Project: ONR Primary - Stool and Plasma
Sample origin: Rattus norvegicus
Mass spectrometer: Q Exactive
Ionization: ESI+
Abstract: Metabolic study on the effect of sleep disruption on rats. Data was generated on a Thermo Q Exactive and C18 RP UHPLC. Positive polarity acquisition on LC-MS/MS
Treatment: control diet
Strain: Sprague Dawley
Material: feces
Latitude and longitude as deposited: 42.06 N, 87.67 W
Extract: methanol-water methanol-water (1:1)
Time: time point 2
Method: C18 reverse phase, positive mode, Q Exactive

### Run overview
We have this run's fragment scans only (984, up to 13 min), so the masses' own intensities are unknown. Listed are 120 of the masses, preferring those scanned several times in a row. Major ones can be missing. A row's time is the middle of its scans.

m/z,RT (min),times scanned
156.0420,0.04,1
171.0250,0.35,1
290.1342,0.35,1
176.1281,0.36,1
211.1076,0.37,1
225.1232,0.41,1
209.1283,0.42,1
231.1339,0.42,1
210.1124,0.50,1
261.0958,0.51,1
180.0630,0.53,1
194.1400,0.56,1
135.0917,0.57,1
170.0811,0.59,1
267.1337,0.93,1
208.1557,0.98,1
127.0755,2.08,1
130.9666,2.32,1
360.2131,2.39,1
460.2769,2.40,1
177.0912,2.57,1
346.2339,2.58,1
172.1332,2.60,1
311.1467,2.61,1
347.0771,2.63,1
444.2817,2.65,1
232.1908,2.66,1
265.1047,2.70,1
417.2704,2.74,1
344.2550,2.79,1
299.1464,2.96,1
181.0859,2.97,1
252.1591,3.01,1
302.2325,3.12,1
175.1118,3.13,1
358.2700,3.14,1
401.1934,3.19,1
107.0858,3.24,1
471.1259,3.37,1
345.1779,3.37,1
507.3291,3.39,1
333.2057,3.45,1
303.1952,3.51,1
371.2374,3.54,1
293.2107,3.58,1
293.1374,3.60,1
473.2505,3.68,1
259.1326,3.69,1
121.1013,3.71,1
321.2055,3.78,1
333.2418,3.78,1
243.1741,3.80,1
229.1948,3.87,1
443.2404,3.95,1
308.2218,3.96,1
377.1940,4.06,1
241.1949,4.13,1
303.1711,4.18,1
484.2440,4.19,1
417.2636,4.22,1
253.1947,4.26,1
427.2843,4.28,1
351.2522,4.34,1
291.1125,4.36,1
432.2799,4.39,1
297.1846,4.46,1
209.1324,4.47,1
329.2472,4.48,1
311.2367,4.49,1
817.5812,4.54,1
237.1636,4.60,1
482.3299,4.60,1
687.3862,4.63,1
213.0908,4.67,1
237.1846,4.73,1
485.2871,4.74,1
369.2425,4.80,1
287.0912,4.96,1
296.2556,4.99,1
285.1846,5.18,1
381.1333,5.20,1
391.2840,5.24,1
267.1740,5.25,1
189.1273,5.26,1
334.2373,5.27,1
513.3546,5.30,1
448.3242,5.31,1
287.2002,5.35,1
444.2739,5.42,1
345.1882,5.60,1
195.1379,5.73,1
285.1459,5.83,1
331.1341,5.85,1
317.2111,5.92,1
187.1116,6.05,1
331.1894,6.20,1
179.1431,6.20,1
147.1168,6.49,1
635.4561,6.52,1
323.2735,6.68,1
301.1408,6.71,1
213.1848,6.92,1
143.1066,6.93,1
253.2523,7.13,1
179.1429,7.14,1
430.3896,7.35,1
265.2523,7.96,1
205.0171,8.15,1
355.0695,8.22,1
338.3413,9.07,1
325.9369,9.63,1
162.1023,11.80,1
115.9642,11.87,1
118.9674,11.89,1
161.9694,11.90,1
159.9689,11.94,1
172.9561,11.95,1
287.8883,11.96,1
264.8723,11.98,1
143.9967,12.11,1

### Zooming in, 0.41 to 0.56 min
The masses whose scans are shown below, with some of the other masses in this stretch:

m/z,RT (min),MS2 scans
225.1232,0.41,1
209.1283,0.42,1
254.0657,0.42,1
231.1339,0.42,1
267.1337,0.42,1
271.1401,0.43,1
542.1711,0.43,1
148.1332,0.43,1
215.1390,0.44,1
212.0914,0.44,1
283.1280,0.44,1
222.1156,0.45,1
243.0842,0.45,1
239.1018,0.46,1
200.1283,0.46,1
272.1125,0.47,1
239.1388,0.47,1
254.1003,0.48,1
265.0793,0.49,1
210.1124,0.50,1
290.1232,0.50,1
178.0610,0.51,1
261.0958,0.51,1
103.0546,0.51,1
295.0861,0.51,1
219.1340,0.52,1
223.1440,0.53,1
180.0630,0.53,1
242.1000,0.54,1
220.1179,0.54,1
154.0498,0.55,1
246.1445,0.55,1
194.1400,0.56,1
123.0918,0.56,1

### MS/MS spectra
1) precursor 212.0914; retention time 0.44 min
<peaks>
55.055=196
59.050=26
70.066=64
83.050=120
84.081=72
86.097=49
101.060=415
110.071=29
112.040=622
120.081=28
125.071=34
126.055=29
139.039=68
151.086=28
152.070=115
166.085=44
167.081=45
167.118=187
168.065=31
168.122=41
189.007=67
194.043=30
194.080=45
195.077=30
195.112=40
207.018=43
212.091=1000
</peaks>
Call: Ion C10H14NO4+, likely [M+H]+ of C10H13NO4; structure open. Confidence 0.82.
Peak formulas, by exact mass:
  55.055: C4H7+
  59.050: C3H7O+
  70.066: C4H8N+
  83.050: C5H7O+
  84.081: C5H10N+
  101.060: C5H9O2+
  112.040: C5H6NO2+
  120.081: C8H10N+ (loss of C2H4O4)
  126.055: C6H8NO2+ (loss of C4H6O2)
  139.039: C7H7O3+ (loss of C3H7NO)
  152.070: C8H10NO2+ (loss of C2H4O2)
  168.065: C8H10NO3+ (loss of C2H4O)
  212.091: C10H14NO4+ precursor

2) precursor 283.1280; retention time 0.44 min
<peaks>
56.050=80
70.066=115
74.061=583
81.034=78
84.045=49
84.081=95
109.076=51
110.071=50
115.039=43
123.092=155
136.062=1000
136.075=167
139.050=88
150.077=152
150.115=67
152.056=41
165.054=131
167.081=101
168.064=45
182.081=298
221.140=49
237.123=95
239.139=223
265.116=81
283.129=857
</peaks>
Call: Ion formula C13H19N2O5+; adduct and structure open. Confidence 0.99.
Peak formulas, by exact mass:
  56.050: C3H6N+
  70.066: C4H8N+
  74.061: C3H8NO+
  81.034: C5H5O+
  84.045: C4H6NO+
  84.081: C5H10N+
  109.076: C6H9N2+
  115.039: C5H7O3+
  123.092: C7H11N2+
  136.075: C8H10NO+
  139.050: C6H7N2O2+
  150.077: C5H12NO4+
  152.056: C4H10NO5+
  165.054: C9H9O3+
  167.081: C8H11N2O2+
  182.081: C9H12NO3+
  239.139: C12H19N2O3+ (loss of CO2)
  283.129: C13H19N2O5+ precursor

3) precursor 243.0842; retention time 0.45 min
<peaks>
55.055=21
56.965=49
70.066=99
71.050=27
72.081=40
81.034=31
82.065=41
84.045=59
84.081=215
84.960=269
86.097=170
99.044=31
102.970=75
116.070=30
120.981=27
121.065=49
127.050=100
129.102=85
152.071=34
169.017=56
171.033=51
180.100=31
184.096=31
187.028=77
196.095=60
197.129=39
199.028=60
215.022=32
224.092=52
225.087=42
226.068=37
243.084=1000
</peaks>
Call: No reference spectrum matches. No formula scored well. Low-mass fragments fit 152.071 C8H10NO2+, 127.050 C5H7N2O2+, 99.044 C5H7O2+, 84.081 C5H10N+, 84.045 C4H6NO+, 82.065 C5H8N+, 72.081 C4H10N+. Possible markers: 84.081 (lysine or pipecolate immonium), 84.045 (glutamate or glutamine fragment).

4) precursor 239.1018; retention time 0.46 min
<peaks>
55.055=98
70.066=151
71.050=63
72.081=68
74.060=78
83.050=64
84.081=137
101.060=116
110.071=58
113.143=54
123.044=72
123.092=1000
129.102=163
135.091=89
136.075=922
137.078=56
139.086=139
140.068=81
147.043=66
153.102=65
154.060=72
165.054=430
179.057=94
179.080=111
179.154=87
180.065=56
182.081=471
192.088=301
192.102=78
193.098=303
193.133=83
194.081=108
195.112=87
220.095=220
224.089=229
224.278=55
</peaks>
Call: [M+H]+ of C11H14N2O4; probably Gly-Tyr, NCC(=O)NC(Cc1ccc(O)cc1)C(=O)O or a near isomer. Confidence 0.74.
Peak formulas, by exact mass:
  55.055: C4H7+
  70.066: C4H8N+
  71.050: C4H7O+
  72.081: C4H10N+
  74.060: C3H8NO+
  83.050: C5H7O+
  84.081: C5H10N+
  101.060: C5H9O2+
  123.044: C7H7O2+
  123.092: C7H11N2+
  135.091: C8H11N2+
  136.075: C8H10NO+
  153.102: C8H13N2O+ (loss of C3H2O3)
  165.054: C9H9O3+ (loss of C2H6N2O)
  180.065: C9H10NO3+ (loss of C2H5NO)
  182.081: C9H12NO3+ (loss of C2H3NO)
  193.098: C10H13N2O2+ (loss of CH2O2)
  194.081: C10H12NO3+ (loss of CH3NO)

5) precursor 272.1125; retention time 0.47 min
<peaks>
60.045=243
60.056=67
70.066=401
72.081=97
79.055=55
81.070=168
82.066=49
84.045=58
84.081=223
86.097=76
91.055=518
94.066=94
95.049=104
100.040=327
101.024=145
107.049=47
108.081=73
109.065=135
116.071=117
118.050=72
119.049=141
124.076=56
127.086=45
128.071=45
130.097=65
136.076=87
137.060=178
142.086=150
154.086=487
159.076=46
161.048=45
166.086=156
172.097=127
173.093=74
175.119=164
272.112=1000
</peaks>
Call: Ion formula probably C12H18NO6+. Confidence 0.53.
Peak formulas, by exact mass:
  60.045: C2H6NO+
  70.066: C4H8N+
  72.081: C4H10N+
  79.055: C6H7+
  81.070: C6H9+
  82.066: C5H8N+
  84.045: C4H6NO+
  84.081: C5H10N+
  86.097: C5H12N+
  91.055: C7H7+
  94.066: C6H8N+
  95.049: C6H7O+
  100.040: C4H6NO2+
  101.024: C4H5O3+
  107.049: C7H7O+
  108.081: C7H10N+
  109.065: C7H9O+
  116.071: C5H10NO2+
  118.050: C4H8NO3+
  119.049: C8H7O+
  124.076: C7H10NO+
  128.071: C6H10NO2+
  136.076: C8H10NO+
  137.060: C8H9O2+
  142.086: C7H12NO2+
  154.086: C8H12NO2+
  166.086: C9H12NO2+
  172.097: C8H14NO3+
  272.112: C12H18NO6+ precursor

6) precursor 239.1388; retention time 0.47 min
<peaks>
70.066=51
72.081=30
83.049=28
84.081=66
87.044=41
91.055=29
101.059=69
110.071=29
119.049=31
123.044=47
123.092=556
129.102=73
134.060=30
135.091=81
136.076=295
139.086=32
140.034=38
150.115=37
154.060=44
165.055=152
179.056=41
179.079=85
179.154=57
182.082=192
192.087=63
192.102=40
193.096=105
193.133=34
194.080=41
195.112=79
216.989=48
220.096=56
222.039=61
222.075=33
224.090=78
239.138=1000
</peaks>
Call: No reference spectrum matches. Candidate ion formulas, none certain: C12H19N2O3+ 0.85. Top candidate: [M+H]+ of C12H18N2O3. If C12H19N2O3+: assigned ions: 193.133 C11H17N2O+, 192.102 C11H14NO2+, 182.082 C9H12NO3+, 165.055 C9H9O3+, 140.034 C6H6NO3+, 139.086 C7H11N2O+, 136.076 C8H10NO+, 135.091 C8H11N2+, 134.060 C8H8NO+, 129.102 C6H13N2O+, 123.092 C7H11N2+, 123.044 C7H7O2+, 119.049 C8H7O+, 101.059 C5H9O2+, 91.055 C7H7+, 87.044 C4H7O2+, 84.081 C5H10N+, 83.049 C5H7O+, 72.081 C4H10N+, 70.066 C4H8N+.

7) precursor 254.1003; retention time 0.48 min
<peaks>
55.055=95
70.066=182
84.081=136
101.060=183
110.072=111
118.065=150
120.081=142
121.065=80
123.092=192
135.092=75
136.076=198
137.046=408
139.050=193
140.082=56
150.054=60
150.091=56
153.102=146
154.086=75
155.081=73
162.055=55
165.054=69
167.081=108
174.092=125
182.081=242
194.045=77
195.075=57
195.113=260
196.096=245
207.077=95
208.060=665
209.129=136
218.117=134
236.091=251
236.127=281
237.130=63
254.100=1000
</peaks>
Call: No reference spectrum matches. No formula scored well. Neutral losses: H2O to 236.091. Low-mass fragments fit 150.091 C9H12NO+, 137.046 C5H5N4O+, 136.076 C8H10NO+, 135.092 C8H11N2+, 123.092 C7H11N2+, 118.065 C8H8N+, 110.072 C5H8N3+, 101.060 C5H9O2+. Possible markers: 136.076 (tyrosine immonium), 110.072 (histidine immonium).

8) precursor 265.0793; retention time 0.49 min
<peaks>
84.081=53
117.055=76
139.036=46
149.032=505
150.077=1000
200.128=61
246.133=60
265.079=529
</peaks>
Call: [M+Na]+ of C10H14N2O5, probably Thymidine, Cc1cn(C2CC(O)C(CO)O2)c(=O)[nH]c1=O. Confidence 0.71.
Possible structures for C10H14N2O5 [M+Na]+ (probability):
  Thymidine, Cc1cn(C2CC(O)C(CO)O2)c(=O)[nH]c1=O 0.71
  CC=C1C(=O)NC(=O)N1C1CC(O)C(CO)O1 0.04
  CC(=O)C1=NC(=O)N(C2CC(O)C(CO)O2)C1 0.04
  none of these 0.21
Peak formulas, by exact mass:
  84.081: C5H10N+
  117.055: C5H9O3+
  139.036: C5H8NaO3+
  149.032: C5H6N2NaO2+
  265.079: C10H14N2NaO5+ precursor

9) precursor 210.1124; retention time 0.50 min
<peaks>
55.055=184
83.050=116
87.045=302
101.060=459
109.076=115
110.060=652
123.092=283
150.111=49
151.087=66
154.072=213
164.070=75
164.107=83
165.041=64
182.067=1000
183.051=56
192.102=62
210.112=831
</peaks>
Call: Ion C11H16NO3+, likely [M+H]+ of C11H15NO3; structure open. Confidence 0.81.
Peak formulas, by exact mass:
  55.055: C4H7+
  83.050: C5H7O+
  87.045: C4H7O2+
  101.060: C5H9O2+
  110.060: C6H8NO+
  164.070: C9H10NO2+ (loss of C2H6O)
  164.107: C10H14NO+ (loss of CH2O2)
  192.102: C11H14NO2+ (loss of H2O)
  210.112: C11H16NO3+ precursor

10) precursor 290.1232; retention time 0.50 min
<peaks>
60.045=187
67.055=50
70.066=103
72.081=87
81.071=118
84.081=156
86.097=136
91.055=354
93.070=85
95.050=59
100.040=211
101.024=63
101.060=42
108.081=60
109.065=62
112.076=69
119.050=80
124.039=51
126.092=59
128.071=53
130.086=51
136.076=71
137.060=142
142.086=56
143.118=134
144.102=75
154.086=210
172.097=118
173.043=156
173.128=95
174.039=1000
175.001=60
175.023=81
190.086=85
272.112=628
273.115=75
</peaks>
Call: Ion C12H20NO7+, likely [M+H]+ of C12H19NO7; structure open.

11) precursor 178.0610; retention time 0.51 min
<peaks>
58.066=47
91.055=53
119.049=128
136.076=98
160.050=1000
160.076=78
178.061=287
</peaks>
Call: Ion C8H8N3O2+, likely [M+H]+ of C8H7N3O2; structure open. Confidence 0.75.
Peak formulas, by exact mass:
  91.055: C7H7+ (loss of CHN3O2)
  160.050: C8H6N3O+ (loss of H2O)
  178.061: C8H8N3O2+ precursor

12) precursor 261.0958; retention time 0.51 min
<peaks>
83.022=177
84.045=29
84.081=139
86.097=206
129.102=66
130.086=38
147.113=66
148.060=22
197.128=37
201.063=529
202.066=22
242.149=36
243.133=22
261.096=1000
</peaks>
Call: Ion formula probably C10H14N4NaO3+. This ion alone may not settle the call. Confidence 0.85.
Peak formulas, by exact mass:
  84.045: C4H6NO+
  84.081: C5H10N+
  86.097: C5H12N+
  129.102: C6H13N2O+
  130.086: C6H12NO2+
  201.063: C9H10N2NaO2+ (loss of CH4N2O)
  261.096: C10H14N4NaO3+ precursor

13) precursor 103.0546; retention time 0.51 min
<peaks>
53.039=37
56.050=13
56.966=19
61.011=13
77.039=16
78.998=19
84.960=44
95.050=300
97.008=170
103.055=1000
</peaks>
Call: Ion formula probably C8H7+. This ion alone may not settle the call.

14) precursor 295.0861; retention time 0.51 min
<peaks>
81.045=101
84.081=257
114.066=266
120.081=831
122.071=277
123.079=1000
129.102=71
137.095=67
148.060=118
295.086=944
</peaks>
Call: Ion C12H15N4O3S+, likely [M+H]+ of C12H14N4O3S; structure open. Confidence 0.71.
Possible structures for C12H14N4O3S [M+H]+ (probability):
  Cc1ncc(Cn2c(C)c(CC(=O)O)sc2=O)c(N)n1 (in silico) 0.13
  none of these 0.87
Peak formulas, by exact mass:
  81.045: C4H5N2+
  84.081: C5H10N+
  114.066: C4H8N3O+
  120.081: C8H10N+
  122.071: C6H8N3+
  123.079: C6H9N3+•
  295.086: C12H15N4O3S+ precursor

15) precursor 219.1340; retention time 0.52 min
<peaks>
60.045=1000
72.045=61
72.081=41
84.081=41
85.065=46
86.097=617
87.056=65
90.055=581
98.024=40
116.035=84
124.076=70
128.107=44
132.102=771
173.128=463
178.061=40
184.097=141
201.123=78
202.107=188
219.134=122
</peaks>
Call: [M+H]+ of C9H18N2O4; a weak lead is Serylleucine, CC(C)CC(NC(=O)C(N)CO)C(=O)O or something close to it. Confidence 0.64. Class: Carboxylic acids and derivatives.
Possible structures for C9H18N2O4 [M+H]+ (probability):
  Serylleucine, CC(C)CC(NC(=O)C(N)CO)C(=O)O 0.20
  Ser-Ile, CCC(C)C(NC(=O)C(N)CO)C(=O)O 0.19
  none of these 0.61
Peak formulas, by exact mass:
  60.045: C2H6NO+
  72.045: C3H6NO+
  72.081: C4H10N+
  84.081: C5H10N+
  85.065: C5H9O+
  86.097: C5H12N+
  87.056: C3H7N2O+
  90.055: C3H8NO2+
  98.024: C4H4NO2+
  116.035: C4H6NO3+
  124.076: C7H10NO+
  128.107: C7H14NO+ (loss of C2H5NO3)
  132.102: C6H14NO2+ (loss of C3H5NO2)
  173.128: C8H17N2O2+ (loss of CH2O2)
  184.097: C9H14NO3+ (loss of H2O + NH3)
  201.123: C9H17N2O3+ (loss of H2O)
  202.107: C9H16NO4+ (loss of NH3)
  219.134: C9H19N2O4+ precursor

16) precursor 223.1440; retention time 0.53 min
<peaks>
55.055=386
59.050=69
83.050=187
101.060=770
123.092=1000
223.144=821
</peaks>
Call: Ion formula probably C12H19N2O2+. Confidence 0.84.
Peak formulas, by exact mass:
  55.055: C4H7+
  59.050: C3H7O+
  83.050: C5H7O+
  101.060: C5H9O2+
  123.092: C7H11N2+
  223.144: C12H19N2O2+ precursor

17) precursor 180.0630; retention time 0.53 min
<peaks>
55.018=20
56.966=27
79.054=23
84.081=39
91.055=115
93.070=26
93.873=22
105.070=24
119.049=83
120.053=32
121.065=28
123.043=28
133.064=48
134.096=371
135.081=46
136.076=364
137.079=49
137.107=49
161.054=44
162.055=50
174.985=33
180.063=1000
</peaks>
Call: Ion formula C7H11NNaO3+; adduct and structure open. This ion alone may not settle the call.

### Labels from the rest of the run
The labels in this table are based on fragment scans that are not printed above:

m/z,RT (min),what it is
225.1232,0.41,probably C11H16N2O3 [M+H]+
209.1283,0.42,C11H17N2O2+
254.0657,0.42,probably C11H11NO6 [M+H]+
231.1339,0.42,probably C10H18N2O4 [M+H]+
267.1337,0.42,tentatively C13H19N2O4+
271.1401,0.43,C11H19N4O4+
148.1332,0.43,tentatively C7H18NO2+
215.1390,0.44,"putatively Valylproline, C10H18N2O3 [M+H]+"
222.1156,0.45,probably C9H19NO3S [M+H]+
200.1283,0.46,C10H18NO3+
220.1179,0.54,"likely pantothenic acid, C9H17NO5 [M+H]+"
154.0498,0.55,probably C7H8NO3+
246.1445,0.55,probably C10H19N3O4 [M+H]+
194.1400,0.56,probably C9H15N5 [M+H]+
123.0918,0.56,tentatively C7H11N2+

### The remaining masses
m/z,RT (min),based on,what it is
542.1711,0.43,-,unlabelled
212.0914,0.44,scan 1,probably C10H13NO4 [M+H]+
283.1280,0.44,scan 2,C13H19N2O5+
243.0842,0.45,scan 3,unlabelled
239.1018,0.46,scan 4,"likely Gly-Tyr or an isomer, C11H14N2O4 [M+H]+"
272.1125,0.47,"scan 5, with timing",probably [M+H-H2O]+ of the molecule that gives 290.1232 (C12H19NO7)
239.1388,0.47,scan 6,unlabelled
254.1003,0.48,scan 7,unlabelled
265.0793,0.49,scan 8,"likely Thymidine, C10H14N2O5 [M+Na]+"
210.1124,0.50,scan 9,probably C11H15NO3 [M+H]+
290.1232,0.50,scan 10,probably C12H19NO7 [M+H]+
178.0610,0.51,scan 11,probably C8H7N3O2 [M+H]+
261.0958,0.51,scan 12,tentatively C10H14N4NaO3+
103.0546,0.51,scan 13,tentatively C8H7+
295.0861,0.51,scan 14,probably C12H14N4O3S [M+H]+
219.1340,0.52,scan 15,"tentatively Serylleucine or an isomer, C9H18N2O4 [M+H]+"
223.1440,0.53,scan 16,tentatively C12H19N2O2+
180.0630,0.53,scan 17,probably C7H11NNaO3+
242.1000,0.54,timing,probably [M+Na]+ of the molecule that gives 220.1179 (likely pantothenic acid)

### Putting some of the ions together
- At 0.50 min, 2 masses probably come from one molecule, C12H19NO7: 290.1232 [M+H]+ and 272.1125 [M+H-H2O]+.
- At 0.54 min, 2 masses probably come from one molecule, likely pantothenic acid (C9H17NO5): 220.1179 [M+H]+ and 242.1000 [M+Na]+.